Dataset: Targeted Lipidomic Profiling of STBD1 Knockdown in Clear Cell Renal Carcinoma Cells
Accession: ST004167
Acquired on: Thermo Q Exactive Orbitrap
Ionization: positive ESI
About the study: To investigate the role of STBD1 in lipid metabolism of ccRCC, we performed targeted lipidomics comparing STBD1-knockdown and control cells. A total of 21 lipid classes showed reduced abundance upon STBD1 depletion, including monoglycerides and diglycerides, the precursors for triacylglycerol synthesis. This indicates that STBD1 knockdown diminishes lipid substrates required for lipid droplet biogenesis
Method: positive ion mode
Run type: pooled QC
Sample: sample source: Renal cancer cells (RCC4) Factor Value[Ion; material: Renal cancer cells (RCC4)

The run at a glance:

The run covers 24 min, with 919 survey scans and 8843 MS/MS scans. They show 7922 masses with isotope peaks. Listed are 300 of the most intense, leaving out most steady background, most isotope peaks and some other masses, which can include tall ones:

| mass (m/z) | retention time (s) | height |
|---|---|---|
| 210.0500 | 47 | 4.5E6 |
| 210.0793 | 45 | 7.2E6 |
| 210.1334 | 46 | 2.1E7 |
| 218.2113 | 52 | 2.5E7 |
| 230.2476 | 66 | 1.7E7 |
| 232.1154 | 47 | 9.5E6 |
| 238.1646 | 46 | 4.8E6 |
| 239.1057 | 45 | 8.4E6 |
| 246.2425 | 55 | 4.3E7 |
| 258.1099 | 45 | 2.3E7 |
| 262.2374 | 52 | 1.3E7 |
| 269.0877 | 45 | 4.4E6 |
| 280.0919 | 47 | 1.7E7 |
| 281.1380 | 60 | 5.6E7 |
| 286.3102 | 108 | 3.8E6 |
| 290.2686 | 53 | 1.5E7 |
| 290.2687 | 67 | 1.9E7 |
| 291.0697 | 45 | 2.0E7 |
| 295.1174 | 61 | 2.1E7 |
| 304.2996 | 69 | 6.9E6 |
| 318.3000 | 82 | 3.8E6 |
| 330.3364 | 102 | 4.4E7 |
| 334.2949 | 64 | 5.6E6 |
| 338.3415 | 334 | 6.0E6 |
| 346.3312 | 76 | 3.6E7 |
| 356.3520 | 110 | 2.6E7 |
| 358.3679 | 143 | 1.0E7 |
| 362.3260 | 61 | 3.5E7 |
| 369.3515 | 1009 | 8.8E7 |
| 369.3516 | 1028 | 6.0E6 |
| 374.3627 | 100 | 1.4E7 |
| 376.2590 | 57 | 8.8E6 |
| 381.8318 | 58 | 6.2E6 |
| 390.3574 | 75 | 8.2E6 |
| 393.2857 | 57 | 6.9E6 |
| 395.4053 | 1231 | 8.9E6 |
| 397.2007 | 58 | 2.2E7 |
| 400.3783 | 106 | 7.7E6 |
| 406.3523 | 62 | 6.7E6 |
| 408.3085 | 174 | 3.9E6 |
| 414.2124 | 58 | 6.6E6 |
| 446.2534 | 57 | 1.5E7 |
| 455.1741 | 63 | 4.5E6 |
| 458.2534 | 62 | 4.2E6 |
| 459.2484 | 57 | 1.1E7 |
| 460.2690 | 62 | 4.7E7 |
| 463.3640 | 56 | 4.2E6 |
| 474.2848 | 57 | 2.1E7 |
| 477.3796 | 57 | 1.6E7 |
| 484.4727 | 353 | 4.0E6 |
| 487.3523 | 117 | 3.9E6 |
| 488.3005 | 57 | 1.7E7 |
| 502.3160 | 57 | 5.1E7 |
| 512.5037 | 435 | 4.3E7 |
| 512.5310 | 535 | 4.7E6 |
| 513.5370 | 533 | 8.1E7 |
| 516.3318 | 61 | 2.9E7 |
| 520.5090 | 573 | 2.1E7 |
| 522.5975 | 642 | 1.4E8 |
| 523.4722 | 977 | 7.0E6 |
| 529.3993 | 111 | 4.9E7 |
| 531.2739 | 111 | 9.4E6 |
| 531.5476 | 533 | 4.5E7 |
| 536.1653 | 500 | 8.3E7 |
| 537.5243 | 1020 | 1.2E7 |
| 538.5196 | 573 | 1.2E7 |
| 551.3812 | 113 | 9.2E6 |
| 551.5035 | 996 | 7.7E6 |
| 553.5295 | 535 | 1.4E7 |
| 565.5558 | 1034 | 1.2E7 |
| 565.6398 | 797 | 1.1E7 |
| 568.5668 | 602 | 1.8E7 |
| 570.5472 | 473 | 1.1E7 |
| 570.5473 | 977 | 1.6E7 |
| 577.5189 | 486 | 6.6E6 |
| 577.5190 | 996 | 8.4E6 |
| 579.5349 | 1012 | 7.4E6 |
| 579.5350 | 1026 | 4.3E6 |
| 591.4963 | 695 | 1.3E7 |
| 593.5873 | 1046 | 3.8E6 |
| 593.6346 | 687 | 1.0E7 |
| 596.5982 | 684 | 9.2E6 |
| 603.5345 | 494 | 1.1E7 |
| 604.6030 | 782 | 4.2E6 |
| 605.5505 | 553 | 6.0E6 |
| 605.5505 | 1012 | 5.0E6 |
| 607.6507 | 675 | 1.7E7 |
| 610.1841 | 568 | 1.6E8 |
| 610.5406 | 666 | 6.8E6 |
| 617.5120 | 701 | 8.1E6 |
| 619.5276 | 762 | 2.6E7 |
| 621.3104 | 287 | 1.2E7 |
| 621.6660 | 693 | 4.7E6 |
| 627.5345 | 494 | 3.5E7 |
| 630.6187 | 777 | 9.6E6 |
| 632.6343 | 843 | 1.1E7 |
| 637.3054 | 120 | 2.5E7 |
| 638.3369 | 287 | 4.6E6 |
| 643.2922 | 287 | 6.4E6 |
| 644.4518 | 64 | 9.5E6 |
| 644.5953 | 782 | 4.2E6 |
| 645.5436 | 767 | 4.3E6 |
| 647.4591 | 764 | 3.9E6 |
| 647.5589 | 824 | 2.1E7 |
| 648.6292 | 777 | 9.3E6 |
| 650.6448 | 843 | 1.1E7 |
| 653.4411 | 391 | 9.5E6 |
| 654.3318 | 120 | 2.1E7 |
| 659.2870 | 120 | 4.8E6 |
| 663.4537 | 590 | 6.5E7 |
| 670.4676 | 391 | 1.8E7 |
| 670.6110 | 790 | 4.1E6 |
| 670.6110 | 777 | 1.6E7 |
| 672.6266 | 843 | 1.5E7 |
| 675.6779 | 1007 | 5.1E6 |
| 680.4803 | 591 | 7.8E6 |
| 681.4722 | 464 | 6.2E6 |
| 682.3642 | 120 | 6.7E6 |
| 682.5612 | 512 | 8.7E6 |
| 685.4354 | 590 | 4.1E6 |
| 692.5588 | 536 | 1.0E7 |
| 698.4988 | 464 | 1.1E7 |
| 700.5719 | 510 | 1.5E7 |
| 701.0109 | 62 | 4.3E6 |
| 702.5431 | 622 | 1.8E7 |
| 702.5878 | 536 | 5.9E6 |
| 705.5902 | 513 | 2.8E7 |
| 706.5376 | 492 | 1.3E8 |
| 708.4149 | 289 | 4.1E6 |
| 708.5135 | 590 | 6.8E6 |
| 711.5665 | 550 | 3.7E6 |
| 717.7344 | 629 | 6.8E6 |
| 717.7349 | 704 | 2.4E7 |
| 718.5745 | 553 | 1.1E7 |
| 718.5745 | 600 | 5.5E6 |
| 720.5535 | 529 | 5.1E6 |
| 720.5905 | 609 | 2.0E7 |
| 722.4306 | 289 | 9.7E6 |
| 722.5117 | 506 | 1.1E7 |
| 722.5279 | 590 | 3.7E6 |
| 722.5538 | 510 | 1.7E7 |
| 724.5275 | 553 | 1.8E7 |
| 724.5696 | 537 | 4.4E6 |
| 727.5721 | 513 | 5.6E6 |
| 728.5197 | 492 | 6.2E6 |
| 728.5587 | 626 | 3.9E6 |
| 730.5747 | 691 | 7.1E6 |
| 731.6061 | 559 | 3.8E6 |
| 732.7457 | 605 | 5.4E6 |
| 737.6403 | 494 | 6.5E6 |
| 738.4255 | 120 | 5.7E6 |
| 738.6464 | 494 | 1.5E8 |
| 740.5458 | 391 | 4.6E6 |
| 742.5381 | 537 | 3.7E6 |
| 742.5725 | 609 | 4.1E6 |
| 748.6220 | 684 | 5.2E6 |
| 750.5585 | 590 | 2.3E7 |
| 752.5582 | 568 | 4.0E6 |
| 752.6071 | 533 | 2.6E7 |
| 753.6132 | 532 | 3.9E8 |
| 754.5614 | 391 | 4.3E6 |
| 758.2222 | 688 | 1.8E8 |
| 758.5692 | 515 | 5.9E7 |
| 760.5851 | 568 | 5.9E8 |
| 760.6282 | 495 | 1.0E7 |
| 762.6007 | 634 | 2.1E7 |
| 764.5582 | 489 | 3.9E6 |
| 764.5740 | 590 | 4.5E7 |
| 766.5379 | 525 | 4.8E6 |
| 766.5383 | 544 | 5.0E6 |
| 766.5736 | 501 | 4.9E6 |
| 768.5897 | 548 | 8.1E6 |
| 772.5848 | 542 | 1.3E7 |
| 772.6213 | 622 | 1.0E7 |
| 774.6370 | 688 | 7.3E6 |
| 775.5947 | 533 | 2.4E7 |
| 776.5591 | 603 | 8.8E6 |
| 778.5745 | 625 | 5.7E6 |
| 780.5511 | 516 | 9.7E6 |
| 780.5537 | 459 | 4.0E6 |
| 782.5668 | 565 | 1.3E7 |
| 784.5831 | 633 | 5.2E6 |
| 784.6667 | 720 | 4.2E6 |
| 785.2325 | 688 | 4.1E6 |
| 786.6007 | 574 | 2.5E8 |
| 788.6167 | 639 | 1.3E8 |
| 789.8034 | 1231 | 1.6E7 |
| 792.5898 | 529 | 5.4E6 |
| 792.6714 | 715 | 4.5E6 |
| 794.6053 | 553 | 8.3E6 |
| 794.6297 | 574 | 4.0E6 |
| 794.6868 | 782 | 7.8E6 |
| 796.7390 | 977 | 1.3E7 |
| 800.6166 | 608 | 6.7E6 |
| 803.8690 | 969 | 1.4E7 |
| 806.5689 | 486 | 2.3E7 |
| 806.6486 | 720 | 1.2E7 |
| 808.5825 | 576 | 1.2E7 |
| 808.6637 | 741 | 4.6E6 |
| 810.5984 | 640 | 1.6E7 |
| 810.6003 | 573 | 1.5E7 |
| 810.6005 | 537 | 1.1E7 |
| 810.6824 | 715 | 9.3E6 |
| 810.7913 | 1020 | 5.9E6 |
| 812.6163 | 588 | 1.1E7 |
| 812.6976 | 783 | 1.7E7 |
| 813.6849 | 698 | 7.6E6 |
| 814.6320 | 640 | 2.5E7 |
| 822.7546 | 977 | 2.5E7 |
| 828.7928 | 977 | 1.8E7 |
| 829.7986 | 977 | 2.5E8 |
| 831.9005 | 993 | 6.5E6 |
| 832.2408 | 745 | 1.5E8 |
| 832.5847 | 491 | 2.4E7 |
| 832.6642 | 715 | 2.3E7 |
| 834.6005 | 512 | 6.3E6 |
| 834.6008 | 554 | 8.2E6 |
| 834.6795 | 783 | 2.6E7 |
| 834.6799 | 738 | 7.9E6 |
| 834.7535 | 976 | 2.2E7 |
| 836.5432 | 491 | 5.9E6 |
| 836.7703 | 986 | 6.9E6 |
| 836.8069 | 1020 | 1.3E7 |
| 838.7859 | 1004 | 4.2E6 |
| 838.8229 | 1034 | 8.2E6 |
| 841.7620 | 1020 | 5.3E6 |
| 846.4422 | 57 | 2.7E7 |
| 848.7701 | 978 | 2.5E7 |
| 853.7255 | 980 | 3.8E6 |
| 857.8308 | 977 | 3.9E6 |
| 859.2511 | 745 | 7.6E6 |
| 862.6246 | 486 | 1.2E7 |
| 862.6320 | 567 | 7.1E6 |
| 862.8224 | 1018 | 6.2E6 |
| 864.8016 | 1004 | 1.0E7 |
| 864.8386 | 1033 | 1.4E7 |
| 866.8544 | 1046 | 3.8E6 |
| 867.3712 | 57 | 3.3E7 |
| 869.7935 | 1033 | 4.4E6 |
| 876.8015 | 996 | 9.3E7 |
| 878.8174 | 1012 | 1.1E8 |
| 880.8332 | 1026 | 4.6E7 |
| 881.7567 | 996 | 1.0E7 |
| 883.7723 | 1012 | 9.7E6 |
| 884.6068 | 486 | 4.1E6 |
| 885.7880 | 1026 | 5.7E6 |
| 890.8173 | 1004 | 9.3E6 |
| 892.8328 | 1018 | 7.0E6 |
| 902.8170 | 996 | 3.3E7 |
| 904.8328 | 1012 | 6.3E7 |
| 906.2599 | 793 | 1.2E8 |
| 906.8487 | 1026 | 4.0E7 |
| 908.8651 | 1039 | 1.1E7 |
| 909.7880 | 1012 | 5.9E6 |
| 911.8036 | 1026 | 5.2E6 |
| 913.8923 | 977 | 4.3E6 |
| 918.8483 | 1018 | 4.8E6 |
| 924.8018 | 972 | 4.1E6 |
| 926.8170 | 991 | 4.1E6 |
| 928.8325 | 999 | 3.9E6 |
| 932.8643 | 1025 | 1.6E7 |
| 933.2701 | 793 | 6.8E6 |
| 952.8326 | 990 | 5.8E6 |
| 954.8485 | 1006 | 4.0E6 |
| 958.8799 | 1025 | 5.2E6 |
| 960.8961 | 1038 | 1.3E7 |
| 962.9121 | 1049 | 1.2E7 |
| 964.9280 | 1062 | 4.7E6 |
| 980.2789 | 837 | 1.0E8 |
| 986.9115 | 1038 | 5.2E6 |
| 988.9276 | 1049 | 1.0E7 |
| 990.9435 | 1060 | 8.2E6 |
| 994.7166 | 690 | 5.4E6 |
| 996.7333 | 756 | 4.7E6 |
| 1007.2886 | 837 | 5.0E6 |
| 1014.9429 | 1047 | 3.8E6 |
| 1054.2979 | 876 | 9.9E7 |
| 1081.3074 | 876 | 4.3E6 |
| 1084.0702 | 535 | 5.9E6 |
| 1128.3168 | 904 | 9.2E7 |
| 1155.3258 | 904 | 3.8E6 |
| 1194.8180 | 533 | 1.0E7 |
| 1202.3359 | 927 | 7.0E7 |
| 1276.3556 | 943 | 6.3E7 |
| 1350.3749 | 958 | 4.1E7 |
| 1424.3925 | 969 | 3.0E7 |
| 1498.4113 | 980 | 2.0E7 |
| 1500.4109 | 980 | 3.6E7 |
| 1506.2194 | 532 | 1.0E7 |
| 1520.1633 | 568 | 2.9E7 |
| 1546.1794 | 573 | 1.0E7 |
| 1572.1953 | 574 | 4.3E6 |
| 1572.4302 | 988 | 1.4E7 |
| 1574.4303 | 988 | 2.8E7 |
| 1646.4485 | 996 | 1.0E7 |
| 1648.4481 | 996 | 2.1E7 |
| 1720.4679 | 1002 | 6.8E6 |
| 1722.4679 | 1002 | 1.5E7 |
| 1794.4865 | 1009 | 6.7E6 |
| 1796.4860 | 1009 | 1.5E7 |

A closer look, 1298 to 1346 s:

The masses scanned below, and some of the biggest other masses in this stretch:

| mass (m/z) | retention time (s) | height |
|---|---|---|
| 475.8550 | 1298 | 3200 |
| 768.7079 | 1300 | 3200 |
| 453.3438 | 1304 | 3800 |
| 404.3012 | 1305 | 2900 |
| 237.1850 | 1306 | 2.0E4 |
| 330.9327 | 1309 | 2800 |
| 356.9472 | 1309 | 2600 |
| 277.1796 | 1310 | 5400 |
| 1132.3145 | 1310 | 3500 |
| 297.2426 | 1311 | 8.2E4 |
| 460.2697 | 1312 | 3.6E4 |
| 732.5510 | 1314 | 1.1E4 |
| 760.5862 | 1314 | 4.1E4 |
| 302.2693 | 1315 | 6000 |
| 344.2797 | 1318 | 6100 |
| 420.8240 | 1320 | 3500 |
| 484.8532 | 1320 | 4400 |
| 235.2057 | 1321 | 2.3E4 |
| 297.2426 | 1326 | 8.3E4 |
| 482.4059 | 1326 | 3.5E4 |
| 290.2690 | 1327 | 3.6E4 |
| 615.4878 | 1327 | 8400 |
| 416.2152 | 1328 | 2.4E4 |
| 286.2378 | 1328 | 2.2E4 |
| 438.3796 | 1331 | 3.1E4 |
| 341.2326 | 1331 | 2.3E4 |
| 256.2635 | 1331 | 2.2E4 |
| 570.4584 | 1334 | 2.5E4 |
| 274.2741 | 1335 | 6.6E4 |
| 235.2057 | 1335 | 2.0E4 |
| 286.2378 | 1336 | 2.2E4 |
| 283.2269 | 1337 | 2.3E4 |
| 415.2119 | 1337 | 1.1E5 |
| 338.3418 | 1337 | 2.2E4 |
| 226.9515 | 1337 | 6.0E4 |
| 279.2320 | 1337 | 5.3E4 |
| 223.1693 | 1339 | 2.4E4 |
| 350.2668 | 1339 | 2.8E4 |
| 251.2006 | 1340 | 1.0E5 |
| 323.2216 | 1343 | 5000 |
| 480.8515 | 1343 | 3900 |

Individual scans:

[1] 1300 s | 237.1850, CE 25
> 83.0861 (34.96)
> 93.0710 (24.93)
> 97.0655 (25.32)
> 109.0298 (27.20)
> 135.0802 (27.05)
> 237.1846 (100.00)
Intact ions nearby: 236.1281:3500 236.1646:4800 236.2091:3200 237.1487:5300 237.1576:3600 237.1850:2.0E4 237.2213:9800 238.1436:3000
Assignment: Composition C15H25O2+; not identified further.
Chance of each structure for C15H24O2 [M+H]+: Davanone D, C=CC1(C)CCC(C(C)C(=O)CC=C(C)C)O1 0.42 | C=CC1(C)CCC(C(C)C(=O)C=CC(C)C)O1 0.09 | C=CC1(C)CCC(C(C)C(=O)C(C)(C)C=C)O1 0.09 | not listed 0.40
Assigned peaks: 237.1846 C15H25O2+ precursor | 135.0802 C9H11O+ | 109.0298 C6H5O2+ | 97.0655 C6H9O+ | 93.0710 C7H9+ | 83.0861 C6H11+

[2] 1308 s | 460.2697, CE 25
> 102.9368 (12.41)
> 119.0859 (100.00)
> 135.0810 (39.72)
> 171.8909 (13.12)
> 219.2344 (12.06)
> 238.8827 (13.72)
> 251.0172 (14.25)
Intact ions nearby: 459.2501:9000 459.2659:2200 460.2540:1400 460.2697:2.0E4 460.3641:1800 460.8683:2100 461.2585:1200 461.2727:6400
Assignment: Tentative formulas, best first: C26H38NO6+ 0.30. Small ions: 135.0810 C9H11O+, 119.0859 C9H11+.

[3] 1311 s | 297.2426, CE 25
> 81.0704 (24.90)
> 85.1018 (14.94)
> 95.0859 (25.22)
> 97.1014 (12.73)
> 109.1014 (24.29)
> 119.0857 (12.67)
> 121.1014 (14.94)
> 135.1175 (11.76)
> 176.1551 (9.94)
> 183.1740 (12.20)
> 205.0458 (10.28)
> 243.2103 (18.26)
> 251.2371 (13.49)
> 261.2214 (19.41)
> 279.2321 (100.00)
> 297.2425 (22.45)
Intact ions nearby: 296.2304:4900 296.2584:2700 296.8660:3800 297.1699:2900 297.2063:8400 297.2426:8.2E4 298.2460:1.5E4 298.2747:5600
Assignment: Composition C18H33O3+; not identified further.
Assigned peaks: 297.2425 C18H33O3+ precursor | 279.2321 C18H31O2+ (H2O lost) | 251.2371 C17H31O+ (CH2O2 lost) | 135.1175 C10H15+ | 121.1014 C9H13+ | 119.0857 C9H11+ | 109.1014 C8H13+ | 97.1014 C7H13+ | 95.0859 C7H11+ | 85.1018 C6H13+ | 81.0704 C6H9+

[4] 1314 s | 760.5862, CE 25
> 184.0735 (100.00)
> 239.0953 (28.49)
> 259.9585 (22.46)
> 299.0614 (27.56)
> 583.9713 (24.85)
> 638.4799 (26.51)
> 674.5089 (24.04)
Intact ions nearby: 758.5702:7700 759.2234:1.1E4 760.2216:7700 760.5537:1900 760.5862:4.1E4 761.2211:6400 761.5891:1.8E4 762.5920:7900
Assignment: Level 3: PC 34:1 | C42H82NO8P | [M+H]+.
Assigned peaks: 638.4799 C33H69NO8P+ | 239.0953 C15H13NO2+• | 184.0735 C5H15NO4P+

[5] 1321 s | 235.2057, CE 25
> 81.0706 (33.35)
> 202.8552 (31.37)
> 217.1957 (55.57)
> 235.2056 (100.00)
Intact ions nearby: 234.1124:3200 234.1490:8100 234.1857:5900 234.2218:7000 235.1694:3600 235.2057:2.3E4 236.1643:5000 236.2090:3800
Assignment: Composition C16H27O+; not identified further.
Chance of each structure for C16H26O [M+H]+: C=C1C2CC(CC2C2CCCC(O)C2)C1(C)C 0.24 | 2-butyl-4-prop-2-enyl-1-oxaspiro[4.5]dec-3-ene, C=CCC1=CC(CCCC)OC12CCCCC2 0.12 | not listed 0.64
Assigned peaks: 235.2056 C16H27O+ precursor | 217.1957 C16H25+ (H2O lost) | 81.0706 C6H9+

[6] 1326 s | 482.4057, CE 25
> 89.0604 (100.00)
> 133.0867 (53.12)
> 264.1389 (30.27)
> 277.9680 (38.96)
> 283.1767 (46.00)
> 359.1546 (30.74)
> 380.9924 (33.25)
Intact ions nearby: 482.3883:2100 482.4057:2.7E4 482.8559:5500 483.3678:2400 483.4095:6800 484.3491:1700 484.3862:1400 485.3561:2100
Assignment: C25H56NO7+; most likely C25H52O7 as [M+NH4]+. No structure assigned. Class: Organooxygen compounds.
Assigned peaks: 283.1767 C12H27O7+

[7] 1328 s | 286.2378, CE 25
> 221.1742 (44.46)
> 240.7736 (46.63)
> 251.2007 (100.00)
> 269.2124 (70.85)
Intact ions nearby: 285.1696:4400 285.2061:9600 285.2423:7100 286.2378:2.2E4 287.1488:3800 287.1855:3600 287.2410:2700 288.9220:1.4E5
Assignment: Composition C16H32NO3+; not identified further.
Assigned peaks: 269.2124 C16H29O3+ (NH3 lost) | 251.2007 C16H27O2+ (H2O + NH3 lost)

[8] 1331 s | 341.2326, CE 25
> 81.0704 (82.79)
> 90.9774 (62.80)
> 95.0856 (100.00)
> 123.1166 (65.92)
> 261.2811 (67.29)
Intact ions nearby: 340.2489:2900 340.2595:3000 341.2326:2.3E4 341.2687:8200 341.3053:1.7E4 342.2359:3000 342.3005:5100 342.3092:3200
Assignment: Best ion formula, uncertain: C19H33O5+. This spectrum alone may not be enough to confirm it. The spectrum may be mixed.
Assigned peaks: 123.1166 C9H15+ | 95.0856 C7H11+ | 81.0704 C6H9+

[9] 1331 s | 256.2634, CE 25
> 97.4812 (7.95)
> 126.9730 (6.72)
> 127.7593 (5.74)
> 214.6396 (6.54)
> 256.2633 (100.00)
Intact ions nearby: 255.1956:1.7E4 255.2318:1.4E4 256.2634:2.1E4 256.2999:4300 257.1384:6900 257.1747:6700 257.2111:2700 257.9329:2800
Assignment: Best ion formula, uncertain: C16H34NO+. Another ion of the same compound would help confirm this.

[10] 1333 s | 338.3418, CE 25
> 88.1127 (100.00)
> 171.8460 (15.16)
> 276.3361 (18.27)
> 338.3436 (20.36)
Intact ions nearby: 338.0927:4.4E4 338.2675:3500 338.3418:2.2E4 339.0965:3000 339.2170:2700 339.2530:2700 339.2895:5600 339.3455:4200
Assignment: Composition C22H44NO+; not identified further.
Chance of each structure for C22H43NO [M+H]+: N-pentylheptadec-9-enamide, CCCCCCCC=CCCCCCCCC(=O)NCCCCC 0.35 | not listed 0.65
Assigned peaks: 338.3436 C22H44NO+ precursor | 88.1127 C5H14N+

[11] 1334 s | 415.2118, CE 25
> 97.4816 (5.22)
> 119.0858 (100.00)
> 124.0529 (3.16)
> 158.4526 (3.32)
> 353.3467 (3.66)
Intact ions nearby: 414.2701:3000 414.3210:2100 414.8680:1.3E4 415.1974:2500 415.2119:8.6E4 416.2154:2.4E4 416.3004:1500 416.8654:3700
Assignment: Best ion formula, uncertain: C24H31O6+.
Chance of each structure for C24H30O6 [M+H]+: Dimethyldibenzylidene sorbitol, Cc1ccc(C2OC3COC(c4ccc(C)c(C)c4)OC3C(C(O)CO)O2)cc1C 0.25 | CCc1ccc(C2OC3COC(c4ccc(CC)cc4)OC3C(C(O)CO)O2)cc1 0.05 | not listed 0.70
Assigned peaks: 119.0858 C9H11+

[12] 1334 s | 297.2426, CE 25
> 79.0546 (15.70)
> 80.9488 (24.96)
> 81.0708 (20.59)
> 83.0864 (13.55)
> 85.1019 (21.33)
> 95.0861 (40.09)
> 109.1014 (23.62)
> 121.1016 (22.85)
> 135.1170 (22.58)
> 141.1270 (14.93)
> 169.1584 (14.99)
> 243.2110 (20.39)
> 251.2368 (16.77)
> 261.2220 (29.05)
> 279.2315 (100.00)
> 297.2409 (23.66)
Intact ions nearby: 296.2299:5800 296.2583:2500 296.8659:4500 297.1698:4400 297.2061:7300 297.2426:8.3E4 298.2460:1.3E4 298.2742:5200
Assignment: Composition C18H33O3+; not identified further.
Assigned peaks: 297.2409 C18H33O3+ precursor | 261.2220 C18H29O+ (2 H2O lost) | 243.2110 C18H27+ (3 H2O lost) | 135.1170 C10H15+ | 121.1016 C9H13+ | 109.1014 C8H13+ | 95.0861 C7H11+ | 85.1019 C6H13+ | 83.0864 C6H11+ | 81.0708 C6H9+ | 79.0546 C6H7+

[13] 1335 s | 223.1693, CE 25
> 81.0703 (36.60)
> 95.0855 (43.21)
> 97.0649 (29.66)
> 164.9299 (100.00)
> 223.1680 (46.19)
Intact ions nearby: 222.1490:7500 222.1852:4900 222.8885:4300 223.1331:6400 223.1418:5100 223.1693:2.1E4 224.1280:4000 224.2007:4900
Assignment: Best ion formula, uncertain: C14H23O2+. The spectrum may be mixed.
Assigned peaks: 223.1680 C14H23O2+ precursor | 97.0649 C6H9O+ | 95.0855 C7H11+ | 81.0703 C6H9+

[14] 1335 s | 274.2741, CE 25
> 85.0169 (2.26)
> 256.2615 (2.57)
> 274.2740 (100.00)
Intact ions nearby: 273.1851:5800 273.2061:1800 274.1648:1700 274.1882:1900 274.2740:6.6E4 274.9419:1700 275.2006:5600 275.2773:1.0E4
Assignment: Composition C16H36NO2+; not identified further. A better scan would help confirm this.

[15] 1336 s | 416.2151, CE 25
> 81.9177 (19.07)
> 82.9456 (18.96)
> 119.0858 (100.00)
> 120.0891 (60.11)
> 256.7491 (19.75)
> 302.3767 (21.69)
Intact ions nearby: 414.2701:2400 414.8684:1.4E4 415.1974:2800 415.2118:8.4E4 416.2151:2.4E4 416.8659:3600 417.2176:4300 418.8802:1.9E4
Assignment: Best ion formula, uncertain: C24H31O6+. What was isolated is the M+1 isotope of that ion.

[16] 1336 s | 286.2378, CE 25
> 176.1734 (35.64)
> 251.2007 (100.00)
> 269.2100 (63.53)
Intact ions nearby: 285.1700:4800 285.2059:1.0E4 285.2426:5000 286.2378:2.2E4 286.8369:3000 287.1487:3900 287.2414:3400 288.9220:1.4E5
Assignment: Composition C16H32NO3+; not identified further.
Chance of each structure for C16H28O3 [M+NH4]+: 3-oxo-2-pentyl-cyclopentanehexanoic acid, CCCCCC1C(=O)CCC1CCCCCC(=O)O 0.24 | not listed 0.76
Assigned peaks: 251.2007 C16H27O2+ (H2O + NH3 lost)

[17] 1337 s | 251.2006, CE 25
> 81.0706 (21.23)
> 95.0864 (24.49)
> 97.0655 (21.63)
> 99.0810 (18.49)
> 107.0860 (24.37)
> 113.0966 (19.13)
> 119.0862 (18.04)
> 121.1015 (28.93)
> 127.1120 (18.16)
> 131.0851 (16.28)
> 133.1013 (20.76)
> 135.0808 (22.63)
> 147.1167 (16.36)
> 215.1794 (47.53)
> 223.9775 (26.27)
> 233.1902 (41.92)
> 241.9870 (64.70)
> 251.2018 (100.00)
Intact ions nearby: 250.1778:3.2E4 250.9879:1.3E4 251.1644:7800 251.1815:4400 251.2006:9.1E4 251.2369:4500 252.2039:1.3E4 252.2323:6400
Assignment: Composition C16H27O2+; not identified further.
Assigned peaks: 251.2018 C16H27O2+ precursor | 233.1902 C16H25O+ (H2O lost) | 215.1794 C16H23+ (2 H2O lost) | 147.1167 C11H15+ | 135.0808 C9H11O+ | 133.1013 C10H13+ | 131.0851 C10H11+ | 127.1120 C8H15O+ | 121.1015 C9H13+ | 119.0862 C9H11+ | 113.0966 C7H13O+ | 107.0860 C8H11+ | 99.0810 C6H11O+ | 97.0655 C6H9O+ | 95.0864 C7H11+ | 81.0706 C6H9+

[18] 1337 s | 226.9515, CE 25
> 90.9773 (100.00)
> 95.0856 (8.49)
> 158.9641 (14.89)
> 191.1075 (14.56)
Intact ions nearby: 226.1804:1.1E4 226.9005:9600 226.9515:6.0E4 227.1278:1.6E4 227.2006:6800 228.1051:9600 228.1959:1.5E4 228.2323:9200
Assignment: Reads as salt cluster ion.

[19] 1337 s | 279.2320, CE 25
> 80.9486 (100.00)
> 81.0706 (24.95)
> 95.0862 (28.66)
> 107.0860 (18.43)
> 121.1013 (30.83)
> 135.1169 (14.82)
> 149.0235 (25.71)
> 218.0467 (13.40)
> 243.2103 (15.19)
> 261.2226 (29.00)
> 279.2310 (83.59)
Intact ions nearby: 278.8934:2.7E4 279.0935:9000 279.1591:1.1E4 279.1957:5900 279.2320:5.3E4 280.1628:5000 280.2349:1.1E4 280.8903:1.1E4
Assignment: Small ions: 135.1169 C10H15+, 121.1013 C9H13+, 107.0860 C8H11+, 95.0862 C7H11+, 81.0706 C6H9+. The spectrum may be mixed.

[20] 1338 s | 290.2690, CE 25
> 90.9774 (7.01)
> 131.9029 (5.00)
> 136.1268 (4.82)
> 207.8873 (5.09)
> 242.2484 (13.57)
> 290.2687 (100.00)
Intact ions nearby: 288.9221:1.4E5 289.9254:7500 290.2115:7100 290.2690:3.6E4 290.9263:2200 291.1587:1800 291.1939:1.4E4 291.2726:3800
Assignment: Composition C16H36NO3+; not identified further.

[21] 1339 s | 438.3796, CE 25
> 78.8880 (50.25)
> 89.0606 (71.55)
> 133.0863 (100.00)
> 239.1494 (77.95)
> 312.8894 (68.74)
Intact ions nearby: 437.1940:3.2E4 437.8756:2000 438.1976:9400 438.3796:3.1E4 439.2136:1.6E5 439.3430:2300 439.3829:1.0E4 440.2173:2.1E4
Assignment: Best ion formula, uncertain: C23H52NO6+. A better scan would help confirm this.
Chance of each structure for C23H48O6 [M+NH4]+: 2-[2-[2-[2-(2-tridecoxyethoxy)ethoxy]ethoxy]ethoxy]ethanol, CCCCCCCCCCCCCOCCOCCOCCOCCOCCO 0.25 | not listed 0.75
Assigned peaks: 239.1494 C10H23O6+

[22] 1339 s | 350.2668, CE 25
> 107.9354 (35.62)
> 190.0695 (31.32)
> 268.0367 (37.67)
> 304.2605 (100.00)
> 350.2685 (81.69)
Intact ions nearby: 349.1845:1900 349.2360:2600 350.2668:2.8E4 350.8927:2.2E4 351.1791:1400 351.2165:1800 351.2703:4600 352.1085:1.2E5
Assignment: Best ion formula, uncertain: C19H37NNaO3+. A better scan would help confirm this.

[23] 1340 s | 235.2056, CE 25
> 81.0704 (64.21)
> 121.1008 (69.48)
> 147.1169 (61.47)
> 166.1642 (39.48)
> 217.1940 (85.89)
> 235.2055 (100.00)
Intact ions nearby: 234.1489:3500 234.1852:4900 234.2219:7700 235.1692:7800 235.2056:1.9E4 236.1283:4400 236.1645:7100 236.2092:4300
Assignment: Best ion formula, uncertain: C16H27O+.
Assigned peaks: 235.2055 C16H27O+ precursor | 147.1169 C11H15+ (C5H12O lost) | 121.1008 C9H13+ | 81.0704 C6H9+

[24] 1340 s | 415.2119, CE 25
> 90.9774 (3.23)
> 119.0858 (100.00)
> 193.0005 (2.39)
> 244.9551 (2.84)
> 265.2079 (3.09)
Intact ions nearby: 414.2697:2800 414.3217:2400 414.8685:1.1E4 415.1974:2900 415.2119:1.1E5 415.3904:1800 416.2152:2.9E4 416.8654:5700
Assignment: Best ion formula, uncertain: C24H31O6+.
Assigned peaks: 119.0858 C9H11+

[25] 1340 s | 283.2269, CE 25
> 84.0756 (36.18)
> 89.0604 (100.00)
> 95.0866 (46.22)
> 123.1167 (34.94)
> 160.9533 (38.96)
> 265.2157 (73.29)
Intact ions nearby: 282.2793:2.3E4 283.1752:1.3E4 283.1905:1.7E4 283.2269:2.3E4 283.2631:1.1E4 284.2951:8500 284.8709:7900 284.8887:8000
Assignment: C17H31O3+; most likely C17H30O3 as [M+H]+. No structure assigned. The spectrum may be mixed.
Assigned peaks: 123.1167 C9H15+ | 95.0866 C7H11+

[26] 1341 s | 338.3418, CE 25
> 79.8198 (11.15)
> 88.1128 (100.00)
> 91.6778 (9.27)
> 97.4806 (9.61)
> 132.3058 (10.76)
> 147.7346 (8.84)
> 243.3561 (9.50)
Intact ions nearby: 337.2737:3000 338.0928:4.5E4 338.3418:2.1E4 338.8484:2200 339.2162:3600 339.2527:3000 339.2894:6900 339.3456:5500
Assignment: Composition C22H44NO+; not identified further. A better scan would help confirm this. The spectrum may be mixed.
Chance of each structure for C22H43NO [M+H]+: N-pentylheptadec-9-enamide, CCCCCCCC=CCCCCCCCC(=O)NCCCCC 0.28 | N,N-dipentyldodec-2-enamide, CCCCCCCCCC=CC(=O)N(CCCCC)CCCCC 0.03 | not listed 0.69
Assigned peaks: 88.1128 C5H14N+

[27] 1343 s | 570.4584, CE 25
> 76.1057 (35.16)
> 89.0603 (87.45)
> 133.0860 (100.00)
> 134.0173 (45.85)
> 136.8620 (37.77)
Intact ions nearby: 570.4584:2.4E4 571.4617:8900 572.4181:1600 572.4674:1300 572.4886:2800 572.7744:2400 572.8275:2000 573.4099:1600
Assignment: C29H64NO9+; most likely C29H60O9 as [M+NH4]+. No structure assigned. Class: Organooxygen compounds. A better scan would help confirm this.
Chance of each structure for C29H60O9 [M+NH4]+: CCCCCCCCCCCCCOCCOCCOCCOCCOCCOCCOCCOCCO 0.29 | CC(C)CCCCCCCCCCOCCOCCOCCOCCOCCOCCOCCOCCO 0.04 | CCCCCCCCCCCCOCC(C)OCCOCCOCCOCCOCCOCCOCCO 0.03 | not listed 0.64
Assigned peaks: 133.0860 C6H13O3+ | 89.0603 C4H9O2+

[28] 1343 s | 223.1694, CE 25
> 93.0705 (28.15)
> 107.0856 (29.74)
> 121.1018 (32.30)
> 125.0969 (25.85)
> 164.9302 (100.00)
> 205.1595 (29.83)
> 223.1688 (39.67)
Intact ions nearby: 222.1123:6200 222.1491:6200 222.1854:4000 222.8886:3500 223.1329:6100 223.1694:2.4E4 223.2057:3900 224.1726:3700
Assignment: Composition C14H23O2+; not identified further. The spectrum may be mixed.
Chance of each structure for C14H22O2 [M+H]+: CCC(=O)OCCC1=CCC2CC1C2(C)C 0.22 | C=C1CC2COC(=O)C2(CCCCCC)C1 0.05 | 2-[(2-oxocyclohexyl)methyl]cycloheptan-1-one, O=C1CCCCCC1CC1CCCCC1=O 0.05 | not listed 0.68
Assigned peaks: 223.1688 C14H23O2+ precursor | 205.1595 C14H21O+ (H2O lost) | 125.0969 C8H13O+ (C6H10O lost) | 121.1018 C9H13+ | 107.0856 C8H11+ | 93.0705 C7H9+

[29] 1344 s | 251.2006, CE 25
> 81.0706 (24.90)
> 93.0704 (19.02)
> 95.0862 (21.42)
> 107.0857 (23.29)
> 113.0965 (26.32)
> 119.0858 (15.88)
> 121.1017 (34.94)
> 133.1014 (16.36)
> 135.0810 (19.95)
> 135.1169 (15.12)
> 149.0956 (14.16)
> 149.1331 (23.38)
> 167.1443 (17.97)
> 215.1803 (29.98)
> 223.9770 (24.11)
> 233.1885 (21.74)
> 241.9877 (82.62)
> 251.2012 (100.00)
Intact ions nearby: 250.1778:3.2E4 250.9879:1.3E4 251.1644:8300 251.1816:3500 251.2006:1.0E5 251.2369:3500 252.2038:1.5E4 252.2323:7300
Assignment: Composition C16H27O2+; not identified further.
Assigned peaks: 251.2012 C16H27O2+ precursor | 215.1803 C16H23+ (2 H2O lost) | 167.1443 C11H19O+ (C5H8O lost) | 149.1331 C11H17+ | 135.1169 C10H15+ | 135.0810 C9H11O+ | 133.1014 C10H13+ | 121.1017 C9H13+ | 119.0858 C9H11+ | 113.0965 C7H13O+ | 107.0857 C8H11+ | 95.0862 C7H11+ | 93.0704 C7H9+ | 81.0706 C6H9+

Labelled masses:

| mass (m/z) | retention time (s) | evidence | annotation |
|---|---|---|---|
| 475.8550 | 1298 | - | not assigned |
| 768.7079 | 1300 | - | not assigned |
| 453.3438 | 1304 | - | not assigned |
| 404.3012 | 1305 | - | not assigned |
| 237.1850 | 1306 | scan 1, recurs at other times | C15H25O2+ (perhaps background, or a peak's tail) |
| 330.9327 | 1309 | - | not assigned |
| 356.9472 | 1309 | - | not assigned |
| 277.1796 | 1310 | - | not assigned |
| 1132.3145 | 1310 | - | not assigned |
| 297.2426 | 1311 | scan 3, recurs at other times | C18H33O3+ (perhaps background, or a peak's tail) |
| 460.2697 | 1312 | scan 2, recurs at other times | not assigned (perhaps background, or a peak's tail) |
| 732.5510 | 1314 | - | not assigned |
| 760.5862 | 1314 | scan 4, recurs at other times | PC 34:1, C42H82NO8P [M+H]+ (perhaps background, or a peak's tail) |
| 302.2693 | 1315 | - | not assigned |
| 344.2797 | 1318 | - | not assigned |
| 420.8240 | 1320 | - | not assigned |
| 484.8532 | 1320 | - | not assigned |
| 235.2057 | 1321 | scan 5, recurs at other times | C16H27O+ (perhaps background, or a peak's tail) |
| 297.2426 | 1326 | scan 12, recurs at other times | C18H33O3+ (perhaps background, or a peak's tail) |
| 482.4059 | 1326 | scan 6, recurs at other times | probably C25H52O7 [M+NH4]+ (perhaps background, or a peak's tail) |
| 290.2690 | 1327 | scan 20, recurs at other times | probably C16H36NO3+ (perhaps background, or a peak's tail) |
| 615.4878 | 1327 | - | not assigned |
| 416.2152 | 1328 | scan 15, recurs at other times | perhaps an isotope peak of C24H31O6+ (perhaps background, or a peak's tail) |
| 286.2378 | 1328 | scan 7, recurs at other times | C16H32NO3+ (perhaps background, or a peak's tail) |
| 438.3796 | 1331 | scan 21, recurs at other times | tentatively C23H52NO6+ (perhaps background, or a peak's tail) |
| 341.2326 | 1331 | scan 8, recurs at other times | tentatively C19H33O5+ (the spectrum may be mixed) (perhaps background, or a peak's tail) |
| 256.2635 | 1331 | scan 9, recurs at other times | tentatively C16H34NO+ (perhaps background, or a peak's tail) |
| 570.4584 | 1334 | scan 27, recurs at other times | probably C29H60O9 [M+NH4]+ (perhaps background, or a peak's tail) |
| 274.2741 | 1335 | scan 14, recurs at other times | probably C16H36NO2+ (perhaps background, or a peak's tail) |
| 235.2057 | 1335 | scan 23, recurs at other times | tentatively C16H27O+ (perhaps background, or a peak's tail) |
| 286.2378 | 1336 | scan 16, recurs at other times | C16H32NO3+ (perhaps background, or a peak's tail) |
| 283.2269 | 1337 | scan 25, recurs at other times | probably C17H30O3 [M+H]+ (the spectrum may be mixed) (perhaps background, or a peak's tail) |
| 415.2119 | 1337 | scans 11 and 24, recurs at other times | tentatively C24H31O6+ (perhaps background, or a peak's tail) |
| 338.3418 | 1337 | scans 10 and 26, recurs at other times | C22H44NO+ (perhaps background, or a peak's tail) |
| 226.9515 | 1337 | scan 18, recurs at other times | probably a salt cluster ion (perhaps background, or a peak's tail) |
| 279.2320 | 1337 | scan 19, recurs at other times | not assigned (perhaps background, or a peak's tail) |
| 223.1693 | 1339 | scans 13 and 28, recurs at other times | tentatively C14H23O2+ (the spectrum may be mixed) (perhaps background, or a peak's tail) |
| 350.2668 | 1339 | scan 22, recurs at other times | tentatively C19H37NNaO3+ (perhaps background, or a peak's tail) |
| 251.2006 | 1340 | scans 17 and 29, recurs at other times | C16H27O2+ (perhaps background, or a peak's tail) |
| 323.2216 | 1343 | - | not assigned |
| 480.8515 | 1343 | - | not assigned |